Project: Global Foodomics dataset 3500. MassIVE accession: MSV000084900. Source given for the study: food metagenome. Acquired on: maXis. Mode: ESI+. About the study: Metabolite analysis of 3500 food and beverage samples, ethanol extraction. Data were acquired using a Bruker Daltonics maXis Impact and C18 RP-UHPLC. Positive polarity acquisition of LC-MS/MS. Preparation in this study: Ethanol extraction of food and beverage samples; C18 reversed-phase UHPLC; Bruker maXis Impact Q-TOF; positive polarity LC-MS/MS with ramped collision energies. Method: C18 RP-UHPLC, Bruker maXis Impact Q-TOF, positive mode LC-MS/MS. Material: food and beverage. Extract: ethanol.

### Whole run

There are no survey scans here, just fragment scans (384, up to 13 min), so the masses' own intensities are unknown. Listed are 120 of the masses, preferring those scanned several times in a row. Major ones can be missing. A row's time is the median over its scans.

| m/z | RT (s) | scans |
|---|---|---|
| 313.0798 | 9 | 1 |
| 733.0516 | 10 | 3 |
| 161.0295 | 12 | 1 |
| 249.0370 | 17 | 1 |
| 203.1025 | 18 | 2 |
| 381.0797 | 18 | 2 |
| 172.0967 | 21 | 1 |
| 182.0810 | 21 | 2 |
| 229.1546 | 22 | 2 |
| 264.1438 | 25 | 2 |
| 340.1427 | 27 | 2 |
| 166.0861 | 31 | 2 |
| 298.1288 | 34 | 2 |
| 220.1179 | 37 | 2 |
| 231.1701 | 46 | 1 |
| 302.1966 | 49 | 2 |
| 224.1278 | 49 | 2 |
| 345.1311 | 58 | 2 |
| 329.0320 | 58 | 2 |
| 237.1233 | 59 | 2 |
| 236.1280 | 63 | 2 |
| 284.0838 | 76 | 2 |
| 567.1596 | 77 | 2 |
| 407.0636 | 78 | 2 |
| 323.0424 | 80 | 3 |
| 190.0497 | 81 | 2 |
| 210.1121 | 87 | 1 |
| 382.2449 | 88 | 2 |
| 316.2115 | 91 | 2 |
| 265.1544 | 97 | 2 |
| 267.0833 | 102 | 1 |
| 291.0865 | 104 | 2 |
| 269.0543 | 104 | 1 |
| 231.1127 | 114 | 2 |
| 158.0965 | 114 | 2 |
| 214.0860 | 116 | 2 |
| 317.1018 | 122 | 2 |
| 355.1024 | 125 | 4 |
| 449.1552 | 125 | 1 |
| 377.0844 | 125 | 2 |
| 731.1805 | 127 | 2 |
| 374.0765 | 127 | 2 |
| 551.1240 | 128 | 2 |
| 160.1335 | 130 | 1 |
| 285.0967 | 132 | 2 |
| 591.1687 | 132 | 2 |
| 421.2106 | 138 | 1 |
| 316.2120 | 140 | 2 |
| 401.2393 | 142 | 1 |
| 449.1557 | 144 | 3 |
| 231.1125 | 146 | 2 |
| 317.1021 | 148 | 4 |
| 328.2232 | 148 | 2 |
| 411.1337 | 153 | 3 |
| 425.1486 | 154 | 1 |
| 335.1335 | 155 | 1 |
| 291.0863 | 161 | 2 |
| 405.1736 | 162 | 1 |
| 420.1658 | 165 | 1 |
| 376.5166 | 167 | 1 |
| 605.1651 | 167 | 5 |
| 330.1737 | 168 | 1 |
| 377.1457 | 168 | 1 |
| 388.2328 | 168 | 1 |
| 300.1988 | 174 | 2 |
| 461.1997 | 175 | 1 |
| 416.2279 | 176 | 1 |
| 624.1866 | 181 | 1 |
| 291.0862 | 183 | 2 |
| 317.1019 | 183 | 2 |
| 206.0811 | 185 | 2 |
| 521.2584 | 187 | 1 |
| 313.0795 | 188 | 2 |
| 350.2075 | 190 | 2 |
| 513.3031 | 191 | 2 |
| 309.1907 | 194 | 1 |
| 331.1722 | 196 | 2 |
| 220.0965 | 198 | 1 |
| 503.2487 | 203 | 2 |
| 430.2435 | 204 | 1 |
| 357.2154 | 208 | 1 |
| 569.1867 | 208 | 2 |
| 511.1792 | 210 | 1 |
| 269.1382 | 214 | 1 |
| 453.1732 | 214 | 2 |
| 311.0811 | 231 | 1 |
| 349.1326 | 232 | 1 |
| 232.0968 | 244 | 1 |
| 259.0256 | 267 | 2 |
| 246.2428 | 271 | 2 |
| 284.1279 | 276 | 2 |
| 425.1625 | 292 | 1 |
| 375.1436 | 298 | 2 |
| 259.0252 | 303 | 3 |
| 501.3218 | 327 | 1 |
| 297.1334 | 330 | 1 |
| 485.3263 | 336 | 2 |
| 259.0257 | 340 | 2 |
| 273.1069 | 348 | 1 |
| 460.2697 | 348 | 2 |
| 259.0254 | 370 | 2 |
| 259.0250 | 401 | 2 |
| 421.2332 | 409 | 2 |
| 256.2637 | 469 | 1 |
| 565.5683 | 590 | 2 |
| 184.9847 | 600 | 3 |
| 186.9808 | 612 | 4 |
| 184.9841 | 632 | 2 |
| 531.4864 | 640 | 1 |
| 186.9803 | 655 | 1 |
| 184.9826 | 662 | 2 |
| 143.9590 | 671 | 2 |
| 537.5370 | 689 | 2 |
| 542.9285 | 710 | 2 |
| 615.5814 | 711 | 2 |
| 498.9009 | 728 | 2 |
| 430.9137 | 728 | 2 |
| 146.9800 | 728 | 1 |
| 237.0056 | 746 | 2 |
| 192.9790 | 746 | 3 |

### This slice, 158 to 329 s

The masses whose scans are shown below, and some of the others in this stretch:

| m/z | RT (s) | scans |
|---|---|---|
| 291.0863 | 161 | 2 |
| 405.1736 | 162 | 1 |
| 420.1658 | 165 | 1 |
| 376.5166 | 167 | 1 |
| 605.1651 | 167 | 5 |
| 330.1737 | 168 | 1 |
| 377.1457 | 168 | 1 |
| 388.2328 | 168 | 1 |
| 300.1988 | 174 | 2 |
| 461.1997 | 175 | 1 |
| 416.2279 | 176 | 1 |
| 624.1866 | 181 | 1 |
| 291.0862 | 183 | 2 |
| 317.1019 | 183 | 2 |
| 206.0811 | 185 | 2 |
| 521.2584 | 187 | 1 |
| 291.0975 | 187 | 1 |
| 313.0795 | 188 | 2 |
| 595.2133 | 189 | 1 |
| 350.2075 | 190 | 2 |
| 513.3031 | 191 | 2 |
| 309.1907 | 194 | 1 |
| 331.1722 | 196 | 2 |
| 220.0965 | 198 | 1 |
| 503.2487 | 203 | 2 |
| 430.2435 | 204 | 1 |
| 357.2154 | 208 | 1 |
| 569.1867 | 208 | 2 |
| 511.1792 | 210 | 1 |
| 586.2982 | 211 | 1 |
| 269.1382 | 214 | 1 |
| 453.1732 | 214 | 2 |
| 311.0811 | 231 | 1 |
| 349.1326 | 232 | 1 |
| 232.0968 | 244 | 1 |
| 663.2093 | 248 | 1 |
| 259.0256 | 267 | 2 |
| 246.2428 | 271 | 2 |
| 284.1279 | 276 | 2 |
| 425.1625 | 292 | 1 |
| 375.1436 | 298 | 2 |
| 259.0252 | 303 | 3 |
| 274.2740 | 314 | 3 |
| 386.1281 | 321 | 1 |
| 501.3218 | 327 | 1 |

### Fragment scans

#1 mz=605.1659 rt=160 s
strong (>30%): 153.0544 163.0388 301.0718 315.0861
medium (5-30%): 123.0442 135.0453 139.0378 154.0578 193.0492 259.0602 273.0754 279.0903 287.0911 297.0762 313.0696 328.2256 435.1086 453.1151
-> Ion C32H29O12+, likely [M+H]+ of C32H28O12; structure open. Class: Flavonoids.
Peak formulas, by exact mass:
  123.0442 C7H7O2+
  139.0378 C7H7O3+
  153.0544 C8H9O3+
  163.0388 C9H7O3+
  193.0492 C10H9O4+
  259.0602 C14H11O5+
  273.0754 C15H13O5+
  287.0911 C16H15O5+
  297.0762 C17H13O5+
  301.0718 C16H13O6+
  313.0696 C17H13O6+
  315.0861 C17H15O6+
  435.1086 C24H19O8+
  453.1151 C24H21O9+

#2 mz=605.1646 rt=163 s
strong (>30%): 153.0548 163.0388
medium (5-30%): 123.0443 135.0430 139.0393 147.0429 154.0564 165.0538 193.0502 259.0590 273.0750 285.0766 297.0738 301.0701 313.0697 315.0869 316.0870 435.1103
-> Ion C32H29O12+, likely [M+H]+ of C32H28O12; structure open.
Peak formulas, by exact mass:
  123.0443 C7H7O2+
  135.0430 C8H7O2+
  139.0393 C7H7O3+
  147.0429 C9H7O2+
  153.0548 C8H9O3+
  163.0388 C9H7O3+
  165.0538 C9H9O3+
  193.0502 C10H9O4+
  259.0590 C14H11O5+
  273.0750 C15H13O5+
  285.0766 C16H13O5+
  297.0738 C17H13O5+
  301.0701 C16H13O6+
  313.0697 C17H13O6+
  315.0869 C17H15O6+

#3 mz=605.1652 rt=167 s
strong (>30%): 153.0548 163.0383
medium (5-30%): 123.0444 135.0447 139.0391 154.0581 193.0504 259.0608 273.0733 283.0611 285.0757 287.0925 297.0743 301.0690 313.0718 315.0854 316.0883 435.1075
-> Ion C32H29O12+, likely [M+H]+ of C32H28O12; structure open.
Peak formulas, by exact mass:
  123.0444 C7H7O2+
  135.0447 C8H7O2+
  139.0391 C7H7O3+
  153.0548 C8H9O3+
  163.0383 C9H7O3+
  193.0504 C10H9O4+
  259.0608 C14H11O5+
  283.0611 C16H11O5+
  285.0757 C16H13O5+
  287.0925 C16H15O5+
  297.0743 C17H13O5+
  301.0690 C16H13O6+
  313.0718 C17H13O6+
  315.0854 C17H15O6+
  435.1075 C24H19O8+

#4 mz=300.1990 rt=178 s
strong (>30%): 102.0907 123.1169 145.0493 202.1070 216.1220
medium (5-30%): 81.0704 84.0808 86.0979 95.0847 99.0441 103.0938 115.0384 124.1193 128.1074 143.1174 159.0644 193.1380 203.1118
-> Likely magnesium adduct ion: MgC12H31NO4Na+.

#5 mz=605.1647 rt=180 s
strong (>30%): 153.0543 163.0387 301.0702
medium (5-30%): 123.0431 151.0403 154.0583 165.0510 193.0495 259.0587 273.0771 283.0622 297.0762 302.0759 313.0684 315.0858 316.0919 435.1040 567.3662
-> Ion C32H29O12+, likely [M+H]+ of C32H28O12; structure open.
Peak formulas, by exact mass:
  123.0431 C7H7O2+
  153.0543 C8H9O3+
  163.0387 C9H7O3+
  193.0495 C10H9O4+
  259.0587 C14H11O5+
  297.0762 C17H13O5+
  301.0702 C16H13O6+
  313.0684 C17H13O6+
  315.0858 C17H15O6+

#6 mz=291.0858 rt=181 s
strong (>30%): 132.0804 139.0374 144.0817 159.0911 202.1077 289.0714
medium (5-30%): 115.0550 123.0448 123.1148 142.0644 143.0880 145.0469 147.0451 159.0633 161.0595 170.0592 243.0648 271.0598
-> Likely calcium adduct ion: CaC9H19N2O6+.

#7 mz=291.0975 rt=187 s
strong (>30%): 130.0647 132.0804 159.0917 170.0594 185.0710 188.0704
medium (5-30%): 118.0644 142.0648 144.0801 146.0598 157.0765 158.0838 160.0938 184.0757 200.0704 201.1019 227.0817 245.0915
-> [M+H]+ of C14H14N2O5; best candidate, uncertain: Malonyltryptophan, O=C(O)CC(=O)NC(Cc1c[nH]c2ccccc12)C(=O)O. Class: Carboxylic acids and derivatives.
Chance of each structure for C14H14N2O5 [M+H]+:
  Malonyltryptophan, O=C(O)CC(=O)NC(Cc1c[nH]c2ccccc12)C(=O)O: 67%
  none of these: 33%
Peak formulas, by exact mass:
  118.0644 C8H8N+
  130.0647 C9H8N+
  132.0804 C9H10N+
  142.0648 C10H8N+
  144.0801 C10H10N+
  146.0598 C9H8NO+
  157.0765 C10H9N2+
  159.0917 C10H11N2+
  170.0594 C11H8NO+
  184.0757 C12H10NO+
  185.0710 C11H9N2O+
  188.0704 C11H10NO2+
  200.0704 C12H10NO2+ loss of C2H5NO3
  201.1019 C12H13N2O+ loss of C2H2O4
  227.0817 C13H11N2O2+ loss of CH2O2 + H2O
  245.0915 C13H13N2O3+ loss of CH2O2

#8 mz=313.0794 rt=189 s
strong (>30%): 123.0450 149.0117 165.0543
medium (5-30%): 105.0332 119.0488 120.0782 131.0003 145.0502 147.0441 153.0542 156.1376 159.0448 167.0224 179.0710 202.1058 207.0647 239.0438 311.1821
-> Appears at about the same time as scan 7, and together they fit one molecule, C14H14N2O5, as [M+H]+ there and [M+Na]+ here. So this ion is probably C14H14N2NaO5+.
Peak formulas, by exact mass:
  105.0332 C7H5O+
  119.0488 C8H7O+
  145.0502 C6H9O4+
  147.0441 C9H7O2+
  153.0542 C8H9O3+
  165.0543 C9H9O3+
  179.0710 C10H11O3+
  207.0647 C11H11O4+
  239.0438 C13H7N2O3+

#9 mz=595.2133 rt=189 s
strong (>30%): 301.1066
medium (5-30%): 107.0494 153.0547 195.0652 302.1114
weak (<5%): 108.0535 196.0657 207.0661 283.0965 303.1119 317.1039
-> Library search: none. Formula: undetermined. By mass alone: 153.0547 C8H9O3+, 107.0494 C7H7O+.

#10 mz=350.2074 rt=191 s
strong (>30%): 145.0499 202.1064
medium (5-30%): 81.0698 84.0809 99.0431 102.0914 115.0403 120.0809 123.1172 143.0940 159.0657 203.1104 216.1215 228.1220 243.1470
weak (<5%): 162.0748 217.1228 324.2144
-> Ion formula probably C18H28N3O4+. Another ion of the same compound would help confirm this.
Peak formulas, by exact mass:
  81.0698 C6H9+
  84.0809 C5H10N+
  99.0431 C5H7O2+
  102.0914 C5H12NO+
  120.0809 C8H10N+
  123.1172 C9H15+
  145.0499 C6H9O4+
  159.0657 C7H11O4+
  202.1064 C9H16NO4+
  216.1215 C10H18NO4+
  228.1220 C11H18NO4+

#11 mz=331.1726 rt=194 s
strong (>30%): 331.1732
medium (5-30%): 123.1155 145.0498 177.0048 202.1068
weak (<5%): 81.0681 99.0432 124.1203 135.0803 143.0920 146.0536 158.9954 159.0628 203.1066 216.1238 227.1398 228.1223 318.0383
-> Composition C14H28NaO7+; not identified further. Another ion of the same compound would help confirm this.

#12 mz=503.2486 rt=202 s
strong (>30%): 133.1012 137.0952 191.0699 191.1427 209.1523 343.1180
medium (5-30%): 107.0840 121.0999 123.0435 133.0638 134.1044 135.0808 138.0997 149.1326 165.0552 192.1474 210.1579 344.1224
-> Ion C24H39O11+, likely [M+H]+ of C24H38O11; structure open. Class: Fatty Acyls.
Peak formulas, by exact mass:
  123.0435 C7H7O2+
  133.0638 C9H9O+
  133.1012 C10H13+
  135.0808 C9H11O+
  137.0952 C9H13O+
  149.1326 C11H17+
  165.0552 C9H9O3+
  191.0699 C11H11O3+
  191.1427 C13H19O+
  209.1523 C13H21O2+

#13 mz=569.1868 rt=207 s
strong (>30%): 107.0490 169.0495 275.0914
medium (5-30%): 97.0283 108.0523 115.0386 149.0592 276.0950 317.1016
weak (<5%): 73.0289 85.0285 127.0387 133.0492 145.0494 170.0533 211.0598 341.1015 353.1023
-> Ion C26H33O14+, likely [M+H]+ of C26H32O14; structure open. Class: Flavonoids.
Peak formulas, by exact mass:
  97.0283 C5H5O2+
  107.0490 C7H7O+
  115.0386 C5H7O3+
  127.0387 C6H7O3+
  149.0592 C9H9O2+
  169.0495 C8H9O4+
  275.0914 C15H15O5+
  317.1016 C17H17O6+
  341.1015 C19H17O6+

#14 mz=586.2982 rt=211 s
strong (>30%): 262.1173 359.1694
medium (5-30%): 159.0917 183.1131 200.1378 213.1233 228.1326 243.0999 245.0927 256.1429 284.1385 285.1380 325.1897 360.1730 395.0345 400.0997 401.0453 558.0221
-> Ion C28H40N7O7+, likely [M+H]+ of C28H39N7O7; structure open. Class: Polypeptides.
Chance of each structure for C28H39N7O7 [M+H]+:
  CCC(C)C(NC(=O)C(N)CC(N)=O)C(=O)N1CCCC1C(=O)NC(Cc1c[nH]c2ccccc12)C(=O)NCC(=O)O (in silico): 9%
  CC(C)CC(NC(=O)C(N)CC(N)=O)C(=O)N1CCCC1C(=O)NC(Cc1c[nH]c2ccccc12)C(=O)NCC(=O)O (in silico): 4%
  none of these: 87%
Peak formulas, by exact mass:
  159.0917 C10H11N2+
  183.1131 C9H15N2O2+
  213.1233 C10H17N2O3+
  245.0927 C13H13N2O3+
  262.1173 C13H16N3O3+
  284.1385 C16H18N3O2+
  285.1380 C20H17N2+
  325.1897 C20H25N2O2+
  400.0997 C16H14N7O6+

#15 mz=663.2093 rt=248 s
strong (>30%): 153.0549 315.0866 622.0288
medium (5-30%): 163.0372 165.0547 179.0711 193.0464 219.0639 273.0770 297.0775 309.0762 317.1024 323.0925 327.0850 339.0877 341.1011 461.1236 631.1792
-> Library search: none. Formula: undetermined. By mass alone: 153.0549 C8H9O3+.

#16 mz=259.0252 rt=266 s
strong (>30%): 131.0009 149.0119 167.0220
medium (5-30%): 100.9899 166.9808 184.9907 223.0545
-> Reads as metal adduct ion.

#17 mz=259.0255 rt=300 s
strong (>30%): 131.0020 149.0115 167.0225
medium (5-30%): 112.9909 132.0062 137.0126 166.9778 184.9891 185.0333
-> Reads as metal adduct ion.

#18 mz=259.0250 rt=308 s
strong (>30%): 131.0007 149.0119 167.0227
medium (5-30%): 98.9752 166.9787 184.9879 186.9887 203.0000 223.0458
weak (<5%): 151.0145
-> Reads as metal adduct ion.

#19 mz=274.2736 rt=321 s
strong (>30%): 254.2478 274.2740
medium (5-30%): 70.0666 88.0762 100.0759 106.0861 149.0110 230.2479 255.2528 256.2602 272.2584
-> Composition C16H36NO2+; not identified further.

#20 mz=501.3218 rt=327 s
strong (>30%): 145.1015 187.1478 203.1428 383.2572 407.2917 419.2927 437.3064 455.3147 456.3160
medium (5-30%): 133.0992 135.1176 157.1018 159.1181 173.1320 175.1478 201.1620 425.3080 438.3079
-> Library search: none. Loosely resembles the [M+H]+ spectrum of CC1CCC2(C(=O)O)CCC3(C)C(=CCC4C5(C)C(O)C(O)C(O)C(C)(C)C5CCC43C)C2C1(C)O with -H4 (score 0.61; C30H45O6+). Formula: undetermined. Precursor loses CH2O2 to 455.3147, CH2O2 + H2O to 437.3064. By mass alone: 173.1320 C13H17+, 157.1018 C12H13+, 145.1015 C11H13+, 135.1176 C10H15+.

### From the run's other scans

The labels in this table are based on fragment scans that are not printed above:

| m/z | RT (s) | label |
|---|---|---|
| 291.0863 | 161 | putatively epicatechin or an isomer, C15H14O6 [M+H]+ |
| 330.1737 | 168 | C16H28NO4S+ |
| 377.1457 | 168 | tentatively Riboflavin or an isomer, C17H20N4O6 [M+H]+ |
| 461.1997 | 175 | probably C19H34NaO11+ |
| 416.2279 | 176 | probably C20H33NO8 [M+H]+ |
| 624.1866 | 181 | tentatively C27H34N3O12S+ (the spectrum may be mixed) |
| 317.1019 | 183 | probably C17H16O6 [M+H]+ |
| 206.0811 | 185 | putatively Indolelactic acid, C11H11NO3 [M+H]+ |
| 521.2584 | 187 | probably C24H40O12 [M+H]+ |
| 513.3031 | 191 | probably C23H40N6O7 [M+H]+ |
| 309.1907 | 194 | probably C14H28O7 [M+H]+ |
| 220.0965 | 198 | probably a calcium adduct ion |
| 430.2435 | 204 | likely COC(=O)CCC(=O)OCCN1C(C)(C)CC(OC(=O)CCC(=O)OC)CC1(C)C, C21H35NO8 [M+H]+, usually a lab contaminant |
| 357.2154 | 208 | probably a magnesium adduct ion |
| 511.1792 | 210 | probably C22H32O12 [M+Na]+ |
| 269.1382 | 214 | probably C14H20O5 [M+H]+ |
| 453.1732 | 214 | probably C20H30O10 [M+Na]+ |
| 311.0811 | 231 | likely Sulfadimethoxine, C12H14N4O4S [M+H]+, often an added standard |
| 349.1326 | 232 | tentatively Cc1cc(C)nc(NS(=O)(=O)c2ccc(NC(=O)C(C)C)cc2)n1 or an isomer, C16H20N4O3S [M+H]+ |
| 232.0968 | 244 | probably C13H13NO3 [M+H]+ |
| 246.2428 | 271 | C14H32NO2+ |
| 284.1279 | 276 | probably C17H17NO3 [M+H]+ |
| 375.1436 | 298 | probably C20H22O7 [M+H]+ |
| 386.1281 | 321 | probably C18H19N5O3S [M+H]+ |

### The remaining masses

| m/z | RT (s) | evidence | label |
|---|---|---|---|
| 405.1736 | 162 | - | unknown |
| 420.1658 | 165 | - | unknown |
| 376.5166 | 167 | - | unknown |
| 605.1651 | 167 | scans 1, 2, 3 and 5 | probably C32H28O12 [M+H]+ |
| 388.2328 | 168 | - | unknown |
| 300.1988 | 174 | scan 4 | probably a magnesium adduct ion |
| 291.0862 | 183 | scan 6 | probably a calcium adduct ion |
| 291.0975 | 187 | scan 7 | tentatively Malonyltryptophan, C14H14N2O5 [M+H]+ |
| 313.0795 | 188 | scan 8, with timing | probably [M+Na]+ of the molecule that gives 291.0975 (tentatively Malonyltryptophan) |
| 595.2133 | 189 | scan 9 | unknown |
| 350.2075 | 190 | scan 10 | tentatively C18H28N3O4+ |
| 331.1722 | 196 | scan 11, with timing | probably [M+Na]+ of the molecule that gives 309.1907 (C14H28O7) |
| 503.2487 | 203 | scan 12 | probably C24H38O11 [M+H]+ |
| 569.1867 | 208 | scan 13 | probably C26H32O14 [M+H]+ |
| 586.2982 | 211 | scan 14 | probably C28H39N7O7 [M+H]+ |
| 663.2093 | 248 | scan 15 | unknown |
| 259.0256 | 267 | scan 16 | probably a metal adduct ion |
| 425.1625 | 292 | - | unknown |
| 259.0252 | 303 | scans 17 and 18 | probably a metal adduct ion |
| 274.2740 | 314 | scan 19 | probably C16H36NO2+ |
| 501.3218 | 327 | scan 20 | unknown |

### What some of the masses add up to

- At 187 s, 2 masses probably come from one molecule, tentatively Malonyltryptophan (C14H14N2O5): 291.0975 [M+H]+ and 313.0795 [M+Na]+.
- At 194 s, 2 masses probably come from one molecule, C14H28O7: 309.1907 [M+H]+ and 331.1722 [M+Na]+.